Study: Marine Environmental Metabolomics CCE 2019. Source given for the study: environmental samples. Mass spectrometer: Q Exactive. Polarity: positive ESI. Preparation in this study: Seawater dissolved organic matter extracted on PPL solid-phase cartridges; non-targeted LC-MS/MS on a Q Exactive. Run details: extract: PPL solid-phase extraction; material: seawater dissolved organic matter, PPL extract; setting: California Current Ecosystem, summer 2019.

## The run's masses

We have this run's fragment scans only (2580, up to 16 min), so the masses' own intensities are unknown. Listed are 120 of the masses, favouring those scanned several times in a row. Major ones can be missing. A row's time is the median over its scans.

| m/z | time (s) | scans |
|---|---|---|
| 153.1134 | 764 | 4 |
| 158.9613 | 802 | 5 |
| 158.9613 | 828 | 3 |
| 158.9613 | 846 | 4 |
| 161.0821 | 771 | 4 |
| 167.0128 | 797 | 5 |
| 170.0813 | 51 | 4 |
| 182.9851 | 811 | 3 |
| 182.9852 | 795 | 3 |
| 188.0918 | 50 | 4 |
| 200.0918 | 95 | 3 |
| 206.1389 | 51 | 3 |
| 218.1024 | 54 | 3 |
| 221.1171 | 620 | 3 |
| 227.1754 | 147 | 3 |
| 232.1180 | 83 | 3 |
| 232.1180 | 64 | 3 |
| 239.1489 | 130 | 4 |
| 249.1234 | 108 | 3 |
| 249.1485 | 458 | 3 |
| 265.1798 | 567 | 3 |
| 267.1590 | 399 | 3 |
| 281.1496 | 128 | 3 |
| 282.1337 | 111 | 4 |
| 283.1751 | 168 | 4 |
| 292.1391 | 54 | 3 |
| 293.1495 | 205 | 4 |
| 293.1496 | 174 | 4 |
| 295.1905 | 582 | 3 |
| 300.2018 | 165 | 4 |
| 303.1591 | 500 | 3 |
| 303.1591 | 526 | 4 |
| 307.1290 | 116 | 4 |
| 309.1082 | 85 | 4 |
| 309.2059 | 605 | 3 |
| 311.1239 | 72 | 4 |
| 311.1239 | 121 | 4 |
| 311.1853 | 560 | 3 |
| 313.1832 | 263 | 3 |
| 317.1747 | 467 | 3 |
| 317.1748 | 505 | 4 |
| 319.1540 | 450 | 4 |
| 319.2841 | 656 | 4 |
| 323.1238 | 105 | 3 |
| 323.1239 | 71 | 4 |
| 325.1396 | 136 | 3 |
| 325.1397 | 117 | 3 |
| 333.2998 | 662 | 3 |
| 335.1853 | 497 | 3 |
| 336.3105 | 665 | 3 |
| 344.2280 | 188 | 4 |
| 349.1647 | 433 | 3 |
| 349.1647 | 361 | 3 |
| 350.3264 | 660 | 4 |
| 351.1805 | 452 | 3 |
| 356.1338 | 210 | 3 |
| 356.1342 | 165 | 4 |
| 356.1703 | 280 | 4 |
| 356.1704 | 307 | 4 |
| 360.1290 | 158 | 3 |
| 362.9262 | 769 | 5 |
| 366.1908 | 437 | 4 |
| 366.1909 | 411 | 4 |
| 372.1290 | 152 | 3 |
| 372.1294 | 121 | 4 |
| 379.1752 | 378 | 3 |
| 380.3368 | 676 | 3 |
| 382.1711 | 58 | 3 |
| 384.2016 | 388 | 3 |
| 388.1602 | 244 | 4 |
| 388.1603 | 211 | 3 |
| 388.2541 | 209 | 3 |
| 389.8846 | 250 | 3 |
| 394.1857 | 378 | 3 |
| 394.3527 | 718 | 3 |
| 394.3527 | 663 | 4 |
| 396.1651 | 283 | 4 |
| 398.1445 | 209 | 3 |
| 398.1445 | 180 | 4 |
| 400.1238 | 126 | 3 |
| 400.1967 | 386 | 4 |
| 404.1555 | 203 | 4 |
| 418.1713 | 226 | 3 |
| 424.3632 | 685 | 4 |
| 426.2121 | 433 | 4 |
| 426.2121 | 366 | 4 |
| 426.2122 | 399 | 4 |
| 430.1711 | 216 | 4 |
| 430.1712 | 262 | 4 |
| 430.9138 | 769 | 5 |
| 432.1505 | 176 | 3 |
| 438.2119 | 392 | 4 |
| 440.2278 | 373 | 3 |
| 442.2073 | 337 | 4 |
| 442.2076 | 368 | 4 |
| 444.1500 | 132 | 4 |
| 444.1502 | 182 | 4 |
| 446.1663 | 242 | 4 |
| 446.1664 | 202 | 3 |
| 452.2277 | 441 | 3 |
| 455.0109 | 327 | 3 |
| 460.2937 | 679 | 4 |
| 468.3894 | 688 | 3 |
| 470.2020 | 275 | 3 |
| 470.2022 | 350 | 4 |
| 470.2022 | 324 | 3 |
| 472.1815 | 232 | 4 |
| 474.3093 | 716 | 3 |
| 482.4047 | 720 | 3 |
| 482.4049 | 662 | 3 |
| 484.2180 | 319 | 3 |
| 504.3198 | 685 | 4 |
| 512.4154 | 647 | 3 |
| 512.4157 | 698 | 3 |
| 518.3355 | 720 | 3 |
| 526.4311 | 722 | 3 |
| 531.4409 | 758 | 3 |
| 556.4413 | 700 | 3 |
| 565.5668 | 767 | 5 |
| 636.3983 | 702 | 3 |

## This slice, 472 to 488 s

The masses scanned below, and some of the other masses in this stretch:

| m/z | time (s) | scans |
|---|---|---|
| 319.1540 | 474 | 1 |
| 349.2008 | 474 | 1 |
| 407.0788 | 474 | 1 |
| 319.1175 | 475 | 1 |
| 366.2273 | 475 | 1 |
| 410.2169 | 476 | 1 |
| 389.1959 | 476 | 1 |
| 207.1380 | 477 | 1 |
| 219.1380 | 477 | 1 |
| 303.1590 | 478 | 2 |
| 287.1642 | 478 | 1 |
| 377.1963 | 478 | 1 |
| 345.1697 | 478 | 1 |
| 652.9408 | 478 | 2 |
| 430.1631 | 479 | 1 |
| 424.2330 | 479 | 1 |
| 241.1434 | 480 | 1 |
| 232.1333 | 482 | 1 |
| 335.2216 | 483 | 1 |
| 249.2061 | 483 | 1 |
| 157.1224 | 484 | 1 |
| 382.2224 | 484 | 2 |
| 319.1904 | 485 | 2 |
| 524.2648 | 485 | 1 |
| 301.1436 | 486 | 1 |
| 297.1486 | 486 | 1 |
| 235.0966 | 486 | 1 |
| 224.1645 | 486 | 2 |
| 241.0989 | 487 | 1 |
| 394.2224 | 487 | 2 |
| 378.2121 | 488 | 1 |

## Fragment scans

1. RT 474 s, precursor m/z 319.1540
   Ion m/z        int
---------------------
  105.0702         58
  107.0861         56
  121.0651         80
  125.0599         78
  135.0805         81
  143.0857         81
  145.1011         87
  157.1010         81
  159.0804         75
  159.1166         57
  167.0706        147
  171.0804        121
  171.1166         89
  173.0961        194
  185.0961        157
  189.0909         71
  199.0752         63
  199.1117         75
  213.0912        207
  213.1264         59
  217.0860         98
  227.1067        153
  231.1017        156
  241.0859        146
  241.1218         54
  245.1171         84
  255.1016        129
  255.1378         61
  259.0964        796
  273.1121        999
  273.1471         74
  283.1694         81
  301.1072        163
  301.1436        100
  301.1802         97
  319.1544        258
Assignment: The ion is C18H23O5+. Confidence 1.00.
Assigned peaks: 105.0702 = C8H9+ | 107.0861 = C8H11+ | 121.0651 = C8H9O+ | 125.0599 = C7H9O2+ | 135.0805 = C9H11O+ | 143.0857 = C11H11+ | 157.1010 = C12H13+ | 159.0804 = C11H11O+ | 159.1166 = C12H15+ | 167.0706 = C9H11O3+ | 171.0804 = C12H11O+ | 171.1166 = C13H15+ | 173.0961 = C12H13O+ | 185.0961 = C13H13O+ | 189.0909 = C12H13O2+ | 199.0752 = C13H11O2+ | 199.1117 = C14H15O+ | 213.0912 = C14H13O2+ | 217.0860 = C13H13O3+ | 227.1067 = C15H15O2+ | 231.1017 = C14H15O3+ | 241.0859 = C15H13O3+ | 245.1171 = C15H17O3+ | 255.1016 = C16H15O3+ | 259.0964 = C15H15O4+ | 273.1121 = C16H17O4+ | 301.1436 = C18H21O4+ | 319.1544 = C18H23O5+ (precursor)

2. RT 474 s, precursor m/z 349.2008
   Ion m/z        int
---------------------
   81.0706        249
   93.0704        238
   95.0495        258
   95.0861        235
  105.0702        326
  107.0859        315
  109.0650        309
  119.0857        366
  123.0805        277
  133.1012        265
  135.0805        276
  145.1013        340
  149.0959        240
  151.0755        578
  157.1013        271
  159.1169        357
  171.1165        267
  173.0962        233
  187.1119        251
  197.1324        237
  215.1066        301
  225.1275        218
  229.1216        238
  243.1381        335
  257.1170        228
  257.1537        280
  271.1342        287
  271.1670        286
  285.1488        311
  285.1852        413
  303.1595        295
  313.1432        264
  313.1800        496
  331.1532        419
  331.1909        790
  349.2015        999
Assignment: The ion is C20H29O5+. Confidence 1.00.
Assigned peaks: 81.0706 = C6H9+ | 93.0704 = C7H9+ | 95.0495 = C6H7O+ | 95.0861 = C7H11+ | 105.0702 = C8H9+ | 107.0859 = C8H11+ | 109.0650 = C7H9O+ | 119.0857 = C9H11+ | 123.0805 = C8H11O+ | 135.0805 = C9H11O+ | 149.0959 = C10H13O+ | 151.0755 = C9H11O2+ | 157.1013 = C12H13+ | 159.1169 = C12H15+ | 171.1165 = C13H15+ | 173.0962 = C12H13O+ | 187.1119 = C13H15O+ | 197.1324 = C15H17+ | 215.1066 = C14H15O2+ | 243.1381 = C16H19O2+ | 257.1537 = C17H21O2+ | 271.1342 = C17H19O3+ | 285.1488 = C18H21O3+ | 285.1852 = C19H25O2+ | 303.1595 = C18H23O4+ | 313.1800 = C20H25O3+ | 331.1909 = C20H27O4+ | 349.2015 = C20H29O5+ (precursor)

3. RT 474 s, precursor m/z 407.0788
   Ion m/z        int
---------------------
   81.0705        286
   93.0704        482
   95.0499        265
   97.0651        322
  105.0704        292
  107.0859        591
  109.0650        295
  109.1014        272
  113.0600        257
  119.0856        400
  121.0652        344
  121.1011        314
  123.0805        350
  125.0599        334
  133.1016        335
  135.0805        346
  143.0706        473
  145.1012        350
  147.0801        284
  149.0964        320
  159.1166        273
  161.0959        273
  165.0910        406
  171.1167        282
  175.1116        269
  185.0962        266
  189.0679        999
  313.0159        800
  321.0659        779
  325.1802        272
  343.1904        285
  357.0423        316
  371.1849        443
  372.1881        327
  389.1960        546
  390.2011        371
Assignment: By mass alone: 149.0964 C10H13O+, 143.0706 C7H11O3+, 135.0805 C9H11O+, 125.0599 C7H9O2+, 123.0805 C8H11O+, 121.1011 C9H13+, 121.0652 C8H9O+, 119.0856 C9H11+, 113.0600 C6H9O2+, 109.1014 C8H13+, 109.0650 C7H9O+, 107.0859 C8H11+, 105.0704 C8H9+, 97.0651 C6H9O+, 95.0499 C6H7O+, 93.0704 C7H9+, 81.0705 C6H9+.

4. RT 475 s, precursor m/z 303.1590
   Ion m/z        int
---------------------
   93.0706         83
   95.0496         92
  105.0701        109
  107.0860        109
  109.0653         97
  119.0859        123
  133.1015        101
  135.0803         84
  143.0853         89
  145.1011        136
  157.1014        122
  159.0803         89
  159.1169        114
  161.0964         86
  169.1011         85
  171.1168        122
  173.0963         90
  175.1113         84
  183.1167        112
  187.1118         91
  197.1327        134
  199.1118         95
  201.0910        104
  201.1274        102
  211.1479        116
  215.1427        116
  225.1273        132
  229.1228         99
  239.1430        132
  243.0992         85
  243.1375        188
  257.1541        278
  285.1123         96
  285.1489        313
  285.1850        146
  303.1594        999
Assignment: The ion is C18H23O4+. Confidence 1.00.
Assigned peaks: 93.0706 = C7H9+ | 95.0496 = C6H7O+ | 105.0701 = C8H9+ | 107.0860 = C8H11+ | 109.0653 = C7H9O+ | 119.0859 = C9H11+ | 135.0803 = C9H11O+ | 143.0853 = C11H11+ | 157.1014 = C12H13+ | 159.0803 = C11H11O+ | 159.1169 = C12H15+ | 161.0964 = C11H13O+ | 169.1011 = C13H13+ | 171.1168 = C13H15+ | 173.0963 = C12H13O+ | 183.1167 = C14H15+ | 187.1118 = C13H15O+ | 197.1327 = C15H17+ | 199.1118 = C14H15O+ | 201.0910 = C13H13O2+ | 201.1274 = C14H17O+ | 211.1479 = C16H19+ | 225.1273 = C16H17O+ | 229.1228 = C15H17O2+ | 239.1430 = C17H19O+ | 257.1541 = C17H21O2+ | 285.1489 = C18H21O3+ | 303.1594 = C18H23O4+ (precursor)

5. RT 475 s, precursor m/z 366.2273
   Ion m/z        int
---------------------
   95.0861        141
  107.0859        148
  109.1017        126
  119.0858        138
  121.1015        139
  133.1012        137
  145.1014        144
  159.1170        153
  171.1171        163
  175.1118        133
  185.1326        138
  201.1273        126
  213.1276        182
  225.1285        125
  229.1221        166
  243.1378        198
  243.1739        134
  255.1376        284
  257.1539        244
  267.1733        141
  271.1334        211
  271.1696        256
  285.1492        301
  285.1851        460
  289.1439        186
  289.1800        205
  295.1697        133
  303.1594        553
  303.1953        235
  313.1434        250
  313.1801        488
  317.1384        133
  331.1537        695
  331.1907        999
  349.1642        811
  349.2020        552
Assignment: C20H32NO5+; most likely C20H28O5 as [M+NH4]+. No structure assigned. Confidence 0.98.
Assigned peaks: 95.0861 = C7H11+ | 107.0859 = C8H11+ | 109.1017 = C8H13+ | 119.0858 = C9H11+ | 121.1015 = C9H13+ | 159.1170 = C12H15+ | 171.1171 = C13H15+ | 175.1118 = C12H15O+ | 185.1326 = C14H17+ | 201.1273 = C14H17O+ | 257.1539 = C17H21O2+ | 271.1334 = C17H19O3+ | 271.1696 = C18H23O2+ | 285.1492 = C18H21O3+ | 285.1851 = C19H25O2+ | 289.1439 = C17H21O4+ | 289.1800 = C18H25O3+ | 295.1697 = C20H23O2+ | 303.1594 = C18H23O4+ | 313.1801 = C20H25O3+ | 331.1907 = C20H27O4+ | 349.2020 = C20H29O5+

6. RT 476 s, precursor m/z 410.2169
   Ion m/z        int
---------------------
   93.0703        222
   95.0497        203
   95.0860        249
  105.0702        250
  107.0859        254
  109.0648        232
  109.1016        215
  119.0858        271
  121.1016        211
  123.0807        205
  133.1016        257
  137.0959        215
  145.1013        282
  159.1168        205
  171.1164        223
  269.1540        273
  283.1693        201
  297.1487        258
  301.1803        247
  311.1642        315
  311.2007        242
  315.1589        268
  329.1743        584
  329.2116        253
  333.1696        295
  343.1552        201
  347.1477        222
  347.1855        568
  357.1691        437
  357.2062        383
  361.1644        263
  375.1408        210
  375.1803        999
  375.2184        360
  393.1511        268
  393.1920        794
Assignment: C21H32NO7+; most likely C21H28O7 as [M+NH4]+. No structure assigned. Confidence 0.91.
Assigned peaks: 93.0703 = C7H9+ | 95.0497 = C6H7O+ | 95.0860 = C7H11+ | 105.0702 = C8H9+ | 107.0859 = C8H11+ | 109.0648 = C7H9O+ | 109.1016 = C8H13+ | 119.0858 = C9H11+ | 121.1016 = C9H13+ | 123.0807 = C8H11O+ | 137.0959 = C9H13O+ | 159.1168 = C12H15+ | 171.1164 = C13H15+ | 269.1540 = C18H21O2+ | 283.1693 = C19H23O2+ | 297.1487 = C19H21O3+ | 301.1803 = C19H25O3+ | 311.1642 = C20H23O3+ | 333.1696 = C19H25O5+ | 343.1552 = C20H23O5+ | 347.1855 = C20H27O5+ | 375.1803 = C21H27O6+ | 393.1920 = C21H29O7+

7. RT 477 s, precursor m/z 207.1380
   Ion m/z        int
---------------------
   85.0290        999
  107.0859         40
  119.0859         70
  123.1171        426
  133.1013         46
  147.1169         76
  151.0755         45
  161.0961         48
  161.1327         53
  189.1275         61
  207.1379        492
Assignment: The ion is C13H19O2+. Confidence 1.00.
Assigned peaks: 85.0290 = C4H5O2+ | 107.0859 = C8H11+ | 119.0859 = C9H11+ | 123.1171 = C9H15+ | 147.1169 = C11H15+ | 151.0755 = C9H11O2+ | 161.0961 = C11H13O+ | 161.1327 = C12H17+ | 189.1275 = C13H17O+ | 207.1379 = C13H19O2+ (precursor)

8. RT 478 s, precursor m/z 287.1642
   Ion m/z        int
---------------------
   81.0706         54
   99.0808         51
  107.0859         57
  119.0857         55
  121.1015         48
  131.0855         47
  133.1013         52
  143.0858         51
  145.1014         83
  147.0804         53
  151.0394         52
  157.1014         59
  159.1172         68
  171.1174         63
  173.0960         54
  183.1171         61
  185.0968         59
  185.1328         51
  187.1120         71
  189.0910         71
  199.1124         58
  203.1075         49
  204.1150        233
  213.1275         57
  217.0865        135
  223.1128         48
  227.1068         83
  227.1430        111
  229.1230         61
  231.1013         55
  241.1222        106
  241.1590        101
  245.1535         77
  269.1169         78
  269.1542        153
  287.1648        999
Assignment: The ion is C18H23O3+. Confidence 1.00.
Assigned peaks: 81.0706 = C6H9+ | 99.0808 = C6H11O+ | 107.0859 = C8H11+ | 119.0857 = C9H11+ | 121.1015 = C9H13+ | 131.0855 = C10H11+ | 143.0858 = C11H11+ | 147.0804 = C10H11O+ | 151.0394 = C8H7O3+ | 157.1014 = C12H13+ | 159.1172 = C12H15+ | 171.1174 = C13H15+ | 173.0960 = C12H13O+ | 183.1171 = C14H15+ | 185.0968 = C13H13O+ | 185.1328 = C14H17+ | 187.1120 = C13H15O+ | 189.0910 = C12H13O2+ | 199.1124 = C14H15O+ | 203.1075 = C13H15O2+ | 204.1150 = C13H16O2+• | 213.1275 = C15H17O+ | 217.0865 = C13H13O3+ | 223.1128 = C16H15O+ | 227.1068 = C15H15O2+ | 227.1430 = C16H19O+ | 229.1230 = C15H17O2+ | 241.1222 = C16H17O2+ | 241.1590 = C17H21O+ | 245.1535 = C16H21O2+ | 269.1542 = C18H21O2+ | 287.1648 = C18H23O3+ (precursor)

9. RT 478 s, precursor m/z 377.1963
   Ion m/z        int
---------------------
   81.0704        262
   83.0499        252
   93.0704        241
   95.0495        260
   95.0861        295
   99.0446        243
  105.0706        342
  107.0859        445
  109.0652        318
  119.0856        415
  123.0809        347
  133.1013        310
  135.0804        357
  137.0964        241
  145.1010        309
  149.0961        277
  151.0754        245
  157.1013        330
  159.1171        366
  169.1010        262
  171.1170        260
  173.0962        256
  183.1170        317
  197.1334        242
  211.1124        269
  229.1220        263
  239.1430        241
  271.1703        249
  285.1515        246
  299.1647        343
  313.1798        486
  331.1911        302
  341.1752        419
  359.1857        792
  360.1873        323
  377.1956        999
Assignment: The ion is C21H29O6+. Confidence 1.00.
Assigned peaks: 81.0704 = C6H9+ | 83.0499 = C5H7O+ | 93.0704 = C7H9+ | 95.0495 = C6H7O+ | 95.0861 = C7H11+ | 99.0446 = C5H7O2+ | 105.0706 = C8H9+ | 107.0859 = C8H11+ | 109.0652 = C7H9O+ | 119.0856 = C9H11+ | 123.0809 = C8H11O+ | 135.0804 = C9H11O+ | 137.0964 = C9H13O+ | 149.0961 = C10H13O+ | 151.0754 = C9H11O2+ | 157.1013 = C12H13+ | 159.1171 = C12H15+ | 169.1010 = C13H13+ | 171.1170 = C13H15+ | 173.0962 = C12H13O+ | 183.1170 = C14H15+ | 197.1334 = C15H17+ | 211.1124 = C15H15O+ | 239.1430 = C17H19O+ | 271.1703 = C18H23O2+ | 299.1647 = C19H23O3+ | 313.1798 = C20H25O3+ | 331.1911 = C20H27O4+ | 341.1752 = C21H25O4+ | 359.1857 = C21H27O5+ | 377.1956 = C21H29O6+ (precursor)

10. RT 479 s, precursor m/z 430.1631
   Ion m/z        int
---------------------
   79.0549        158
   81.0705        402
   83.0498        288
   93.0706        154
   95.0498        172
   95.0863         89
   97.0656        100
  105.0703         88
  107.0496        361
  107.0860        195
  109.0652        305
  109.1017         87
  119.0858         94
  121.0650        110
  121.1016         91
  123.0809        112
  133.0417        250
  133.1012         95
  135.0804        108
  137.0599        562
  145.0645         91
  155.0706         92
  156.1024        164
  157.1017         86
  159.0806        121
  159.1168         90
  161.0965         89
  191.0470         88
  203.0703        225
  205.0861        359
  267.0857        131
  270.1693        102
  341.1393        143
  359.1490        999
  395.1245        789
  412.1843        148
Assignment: By mass alone: 157.1017 C12H13+, 156.1024 C8H14NO2+, 155.0706 C8H11O3+, 123.0809 C8H11O+, 121.1016 C9H13+, 121.0650 C8H9O+, 119.0858 C9H11+, 109.1017 C8H13+, 109.0652 C7H9O+, 107.0860 C8H11+, 107.0496 C7H7O+, 105.0703 C8H9+, 97.0656 C6H9O+, 95.0863 C7H11+, 95.0498 C6H7O+, 93.0706 C7H9+, 83.0498 C5H7O+, 81.0705 C6H9+, 79.0549 C6H7+.

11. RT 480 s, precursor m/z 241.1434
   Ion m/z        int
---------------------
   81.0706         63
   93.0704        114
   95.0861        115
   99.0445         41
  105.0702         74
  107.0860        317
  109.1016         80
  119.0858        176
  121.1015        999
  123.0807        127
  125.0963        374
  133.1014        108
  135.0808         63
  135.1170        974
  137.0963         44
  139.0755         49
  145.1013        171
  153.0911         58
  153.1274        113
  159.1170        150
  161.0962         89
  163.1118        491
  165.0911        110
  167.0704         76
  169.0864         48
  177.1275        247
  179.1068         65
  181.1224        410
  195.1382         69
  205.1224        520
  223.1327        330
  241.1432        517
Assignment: C13H21O4+; most likely C13H20O4 as [M+H]+. No structure assigned. Confidence 0.96.
Assigned peaks: 81.0706 = C6H9+ | 93.0704 = C7H9+ | 95.0861 = C7H11+ | 99.0445 = C5H7O2+ | 105.0702 = C8H9+ | 107.0860 = C8H11+ | 109.1016 = C8H13+ | 119.0858 = C9H11+ | 121.1015 = C9H13+ | 123.0807 = C8H11O+ | 125.0963 = C8H13O+ | 135.0808 = C9H11O+ | 135.1170 = C10H15+ | 137.0963 = C9H13O+ | 139.0755 = C8H11O2+ | 153.0911 = C9H13O2+ | 153.1274 = C10H17O+ | 159.1170 = C12H15+ | 161.0962 = C11H13O+ | 163.1118 = C11H15O+ | 165.0911 = C10H13O2+ | 167.0704 = C9H11O3+ | 169.0864 = C9H13O3+ | 177.1275 = C12H17O+ | 179.1068 = C11H15O2+ | 181.1224 = C11H17O2+ | 195.1382 = C12H19O2+ | 205.1224 = C13H17O2+ | 223.1327 = C13H19O3+ | 241.1432 = C13H21O4+ (precursor)

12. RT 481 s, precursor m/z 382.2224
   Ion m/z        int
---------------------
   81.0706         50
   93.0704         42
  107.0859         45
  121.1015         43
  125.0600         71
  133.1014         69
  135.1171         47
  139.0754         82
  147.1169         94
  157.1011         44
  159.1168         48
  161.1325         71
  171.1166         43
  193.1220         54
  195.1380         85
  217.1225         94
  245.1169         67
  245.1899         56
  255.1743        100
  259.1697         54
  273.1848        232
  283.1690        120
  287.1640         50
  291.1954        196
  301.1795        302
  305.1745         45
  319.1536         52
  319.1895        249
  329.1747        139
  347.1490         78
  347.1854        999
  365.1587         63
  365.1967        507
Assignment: C20H32NO6+; most likely C20H28O6 as [M+NH4]+. No structure assigned. Confidence 0.99.
Assigned peaks: 81.0706 = C6H9+ | 93.0704 = C7H9+ | 107.0859 = C8H11+ | 121.1015 = C9H13+ | 125.0600 = C7H9O2+ | 135.1171 = C10H15+ | 139.0754 = C8H11O2+ | 147.1169 = C11H15+ | 157.1011 = C12H13+ | 159.1168 = C12H15+ | 161.1325 = C12H17+ | 171.1166 = C13H15+ | 193.1220 = C12H17O2+ | 195.1380 = C12H19O2+ | 217.1225 = C14H17O2+ | 245.1899 = C17H25O+ | 255.1743 = C18H23O+ | 259.1697 = C17H23O2+ | 347.1854 = C20H27O5+ | 365.1967 = C20H29O6+

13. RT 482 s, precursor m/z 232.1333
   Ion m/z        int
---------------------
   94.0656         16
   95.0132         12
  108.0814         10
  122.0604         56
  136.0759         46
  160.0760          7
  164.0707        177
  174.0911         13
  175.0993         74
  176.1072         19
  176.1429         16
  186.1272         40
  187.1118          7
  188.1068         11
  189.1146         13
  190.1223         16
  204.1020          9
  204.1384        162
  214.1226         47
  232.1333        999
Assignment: The ion is C14H18NO2+. Confidence 1.00.
Assigned peaks: 94.0656 = C6H8N+ | 95.0132 = C5H3O2+ | 108.0814 = C7H10N+ | 122.0604 = C7H8NO+ | 136.0759 = C8H10NO+ | 160.0760 = C10H10NO+ | 164.0707 = C9H10NO2+ | 174.0911 = C11H12NO+ | 175.0993 = C11H13NO+• | 176.1072 = C11H14NO+ | 187.1118 = C13H15O+ | 188.1068 = C12H14NO+ | 190.1223 = C12H16NO+ | 204.1020 = C12H14NO2+ | 204.1384 = C13H18NO+ | 214.1226 = C14H16NO+ | 232.1333 = C14H18NO2+ (precursor)

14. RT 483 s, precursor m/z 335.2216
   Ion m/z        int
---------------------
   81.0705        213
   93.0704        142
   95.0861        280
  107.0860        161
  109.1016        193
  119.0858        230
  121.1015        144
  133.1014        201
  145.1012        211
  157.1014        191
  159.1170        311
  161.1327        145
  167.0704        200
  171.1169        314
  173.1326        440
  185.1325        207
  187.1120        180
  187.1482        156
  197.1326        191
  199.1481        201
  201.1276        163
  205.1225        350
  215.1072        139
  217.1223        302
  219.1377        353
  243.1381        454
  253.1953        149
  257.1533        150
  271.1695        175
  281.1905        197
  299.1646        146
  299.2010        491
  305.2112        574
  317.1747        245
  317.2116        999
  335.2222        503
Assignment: The ion is C20H31O4+. Confidence 1.00.
Assigned peaks: 81.0705 = C6H9+ | 93.0704 = C7H9+ | 95.0861 = C7H11+ | 107.0860 = C8H11+ | 109.1016 = C8H13+ | 119.0858 = C9H11+ | 121.1015 = C9H13+ | 157.1014 = C12H13+ | 159.1170 = C12H15+ | 161.1327 = C12H17+ | 167.0704 = C9H11O3+ | 171.1169 = C13H15+ | 173.1326 = C13H17+ | 185.1325 = C14H17+ | 187.1120 = C13H15O+ | 187.1482 = C14H19+ | 199.1481 = C15H19+ | 201.1276 = C14H17O+ | 205.1225 = C13H17O2+ | 217.1223 = C14H17O2+ | 253.1953 = C19H25+ | 271.1695 = C18H23O2+ | 281.1905 = C20H25O+ | 299.2010 = C20H27O2+ | 305.2112 = C19H29O3+ | 317.2116 = C20H29O3+ | 335.2222 = C20H31O4+ (precursor)

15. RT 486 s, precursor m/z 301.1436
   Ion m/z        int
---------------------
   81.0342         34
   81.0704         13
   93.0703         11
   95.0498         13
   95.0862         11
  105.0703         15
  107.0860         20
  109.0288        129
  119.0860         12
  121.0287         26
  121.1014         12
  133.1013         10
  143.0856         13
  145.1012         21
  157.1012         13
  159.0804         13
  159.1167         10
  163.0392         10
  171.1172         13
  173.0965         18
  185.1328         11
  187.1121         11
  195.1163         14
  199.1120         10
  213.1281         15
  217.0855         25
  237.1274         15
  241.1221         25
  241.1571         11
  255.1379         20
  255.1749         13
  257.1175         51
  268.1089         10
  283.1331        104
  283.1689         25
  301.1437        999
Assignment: The ion is C18H21O4+. Confidence 0.99.
Assigned peaks: 81.0342 = C5H5O+ | 81.0704 = C6H9+ | 93.0703 = C7H9+ | 95.0498 = C6H7O+ | 95.0862 = C7H11+ | 105.0703 = C8H9+ | 107.0860 = C8H11+ | 109.0288 = C6H5O2+ | 119.0860 = C9H11+ | 121.0287 = C7H5O2+ | 121.1014 = C9H13+ | 143.0856 = C11H11+ | 157.1012 = C12H13+ | 159.0804 = C11H11O+ | 159.1167 = C12H15+ | 163.0392 = C9H7O3+ | 171.1172 = C13H15+ | 173.0965 = C12H13O+ | 185.1328 = C14H17+ | 187.1121 = C13H15O+ | 199.1120 = C14H15O+ | 213.1281 = C15H17O+ | 237.1274 = C17H17O+ | 255.1379 = C17H19O2+ | 257.1175 = C16H17O3+ | 283.1331 = C18H19O3+ | 301.1437 = C18H21O4+ (precursor)

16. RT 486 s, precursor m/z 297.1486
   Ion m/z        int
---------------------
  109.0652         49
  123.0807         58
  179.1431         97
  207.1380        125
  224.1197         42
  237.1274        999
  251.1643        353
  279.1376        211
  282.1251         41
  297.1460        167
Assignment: The ion is C19H21O3+. Confidence 1.00.
Assigned peaks: 109.0652 = C7H9O+ | 123.0807 = C8H11O+ | 237.1274 = C17H17O+ | 297.1460 = C19H21O3+ (precursor)

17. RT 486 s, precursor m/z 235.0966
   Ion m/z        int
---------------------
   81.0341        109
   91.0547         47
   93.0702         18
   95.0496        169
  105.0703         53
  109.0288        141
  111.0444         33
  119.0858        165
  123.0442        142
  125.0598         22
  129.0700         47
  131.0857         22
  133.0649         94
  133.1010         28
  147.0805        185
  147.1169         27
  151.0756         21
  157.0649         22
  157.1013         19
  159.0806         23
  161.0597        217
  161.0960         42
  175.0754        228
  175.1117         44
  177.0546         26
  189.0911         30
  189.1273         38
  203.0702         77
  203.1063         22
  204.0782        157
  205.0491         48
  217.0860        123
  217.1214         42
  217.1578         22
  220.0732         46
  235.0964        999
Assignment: The ion is C13H15O4+. Confidence 1.00.
Assigned peaks: 81.0341 = C5H5O+ | 91.0547 = C7H7+ | 93.0702 = C7H9+ | 95.0496 = C6H7O+ | 105.0703 = C8H9+ | 109.0288 = C6H5O2+ | 111.0444 = C6H7O2+ | 119.0858 = C9H11+ | 123.0442 = C7H7O2+ | 125.0598 = C7H9O2+ | 129.0700 = C10H9+ | 131.0857 = C10H11+ | 133.0649 = C9H9O+ | 147.0805 = C10H11O+ | 147.1169 = C11H15+ | 151.0756 = C9H11O2+ | 157.0649 = C11H9O+ | 157.1013 = C12H13+ | 159.0806 = C11H11O+ | 161.0597 = C10H9O2+ | 161.0960 = C11H13O+ | 175.0754 = C11H11O2+ | 177.0546 = C10H9O3+ | 189.0911 = C12H13O2+ | 203.0702 = C12H11O3+ | 204.0782 = C12H12O3+• | 217.0860 = C13H13O3+ | 220.0732 = C12H12O4+• | 235.0964 = C13H15O4+ (precursor)

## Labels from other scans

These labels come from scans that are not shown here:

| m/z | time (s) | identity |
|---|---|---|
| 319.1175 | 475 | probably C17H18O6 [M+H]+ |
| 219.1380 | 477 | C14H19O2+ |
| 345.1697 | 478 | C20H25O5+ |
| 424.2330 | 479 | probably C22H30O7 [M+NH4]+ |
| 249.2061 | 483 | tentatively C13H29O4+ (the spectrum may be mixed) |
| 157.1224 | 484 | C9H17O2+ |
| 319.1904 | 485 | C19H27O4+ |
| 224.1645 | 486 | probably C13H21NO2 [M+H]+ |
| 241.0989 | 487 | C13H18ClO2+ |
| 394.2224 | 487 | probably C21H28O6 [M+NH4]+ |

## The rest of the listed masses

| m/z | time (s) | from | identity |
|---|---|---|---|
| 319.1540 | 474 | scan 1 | C18H23O5+ |
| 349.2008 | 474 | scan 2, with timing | probably [M+H]+ of the molecule that gives 366.2273 (C20H28O5) |
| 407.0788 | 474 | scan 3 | not assigned |
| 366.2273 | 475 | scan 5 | probably C20H28O5 [M+NH4]+ |
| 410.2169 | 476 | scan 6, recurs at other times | probably C21H28O7 [M+NH4]+ (perhaps background, or a peak's tail) |
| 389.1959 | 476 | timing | probably [M+H-H2O]+ of the molecule that gives 424.2330 (C22H30O7) |
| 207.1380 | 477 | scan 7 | C13H19O2+ |
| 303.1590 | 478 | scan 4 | C18H23O4+ |
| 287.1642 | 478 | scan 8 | C18H23O3+ |
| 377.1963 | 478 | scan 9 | C21H29O6+ |
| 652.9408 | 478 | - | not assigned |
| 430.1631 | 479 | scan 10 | not assigned |
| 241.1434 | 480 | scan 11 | probably C13H20O4 [M+H]+ |
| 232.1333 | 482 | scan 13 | C14H18NO2+ |
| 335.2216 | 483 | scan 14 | C20H31O4+ |
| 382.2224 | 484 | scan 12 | probably C20H28O6 [M+NH4]+ |
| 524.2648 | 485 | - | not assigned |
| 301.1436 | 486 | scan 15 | C18H21O4+ |
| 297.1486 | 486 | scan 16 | C19H21O3+ |
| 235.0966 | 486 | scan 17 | C13H15O4+ |
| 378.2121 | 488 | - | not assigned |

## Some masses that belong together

- At 475 s, 2 masses probably come from one molecule, C20H28O5: 366.2273 [M+NH4]+ and 349.2008 [M+H]+.
- At 479 s, 2 masses probably come from one molecule, C22H30O7: 424.2330 [M+NH4]+ and 389.1959 [M+H-H2O]+.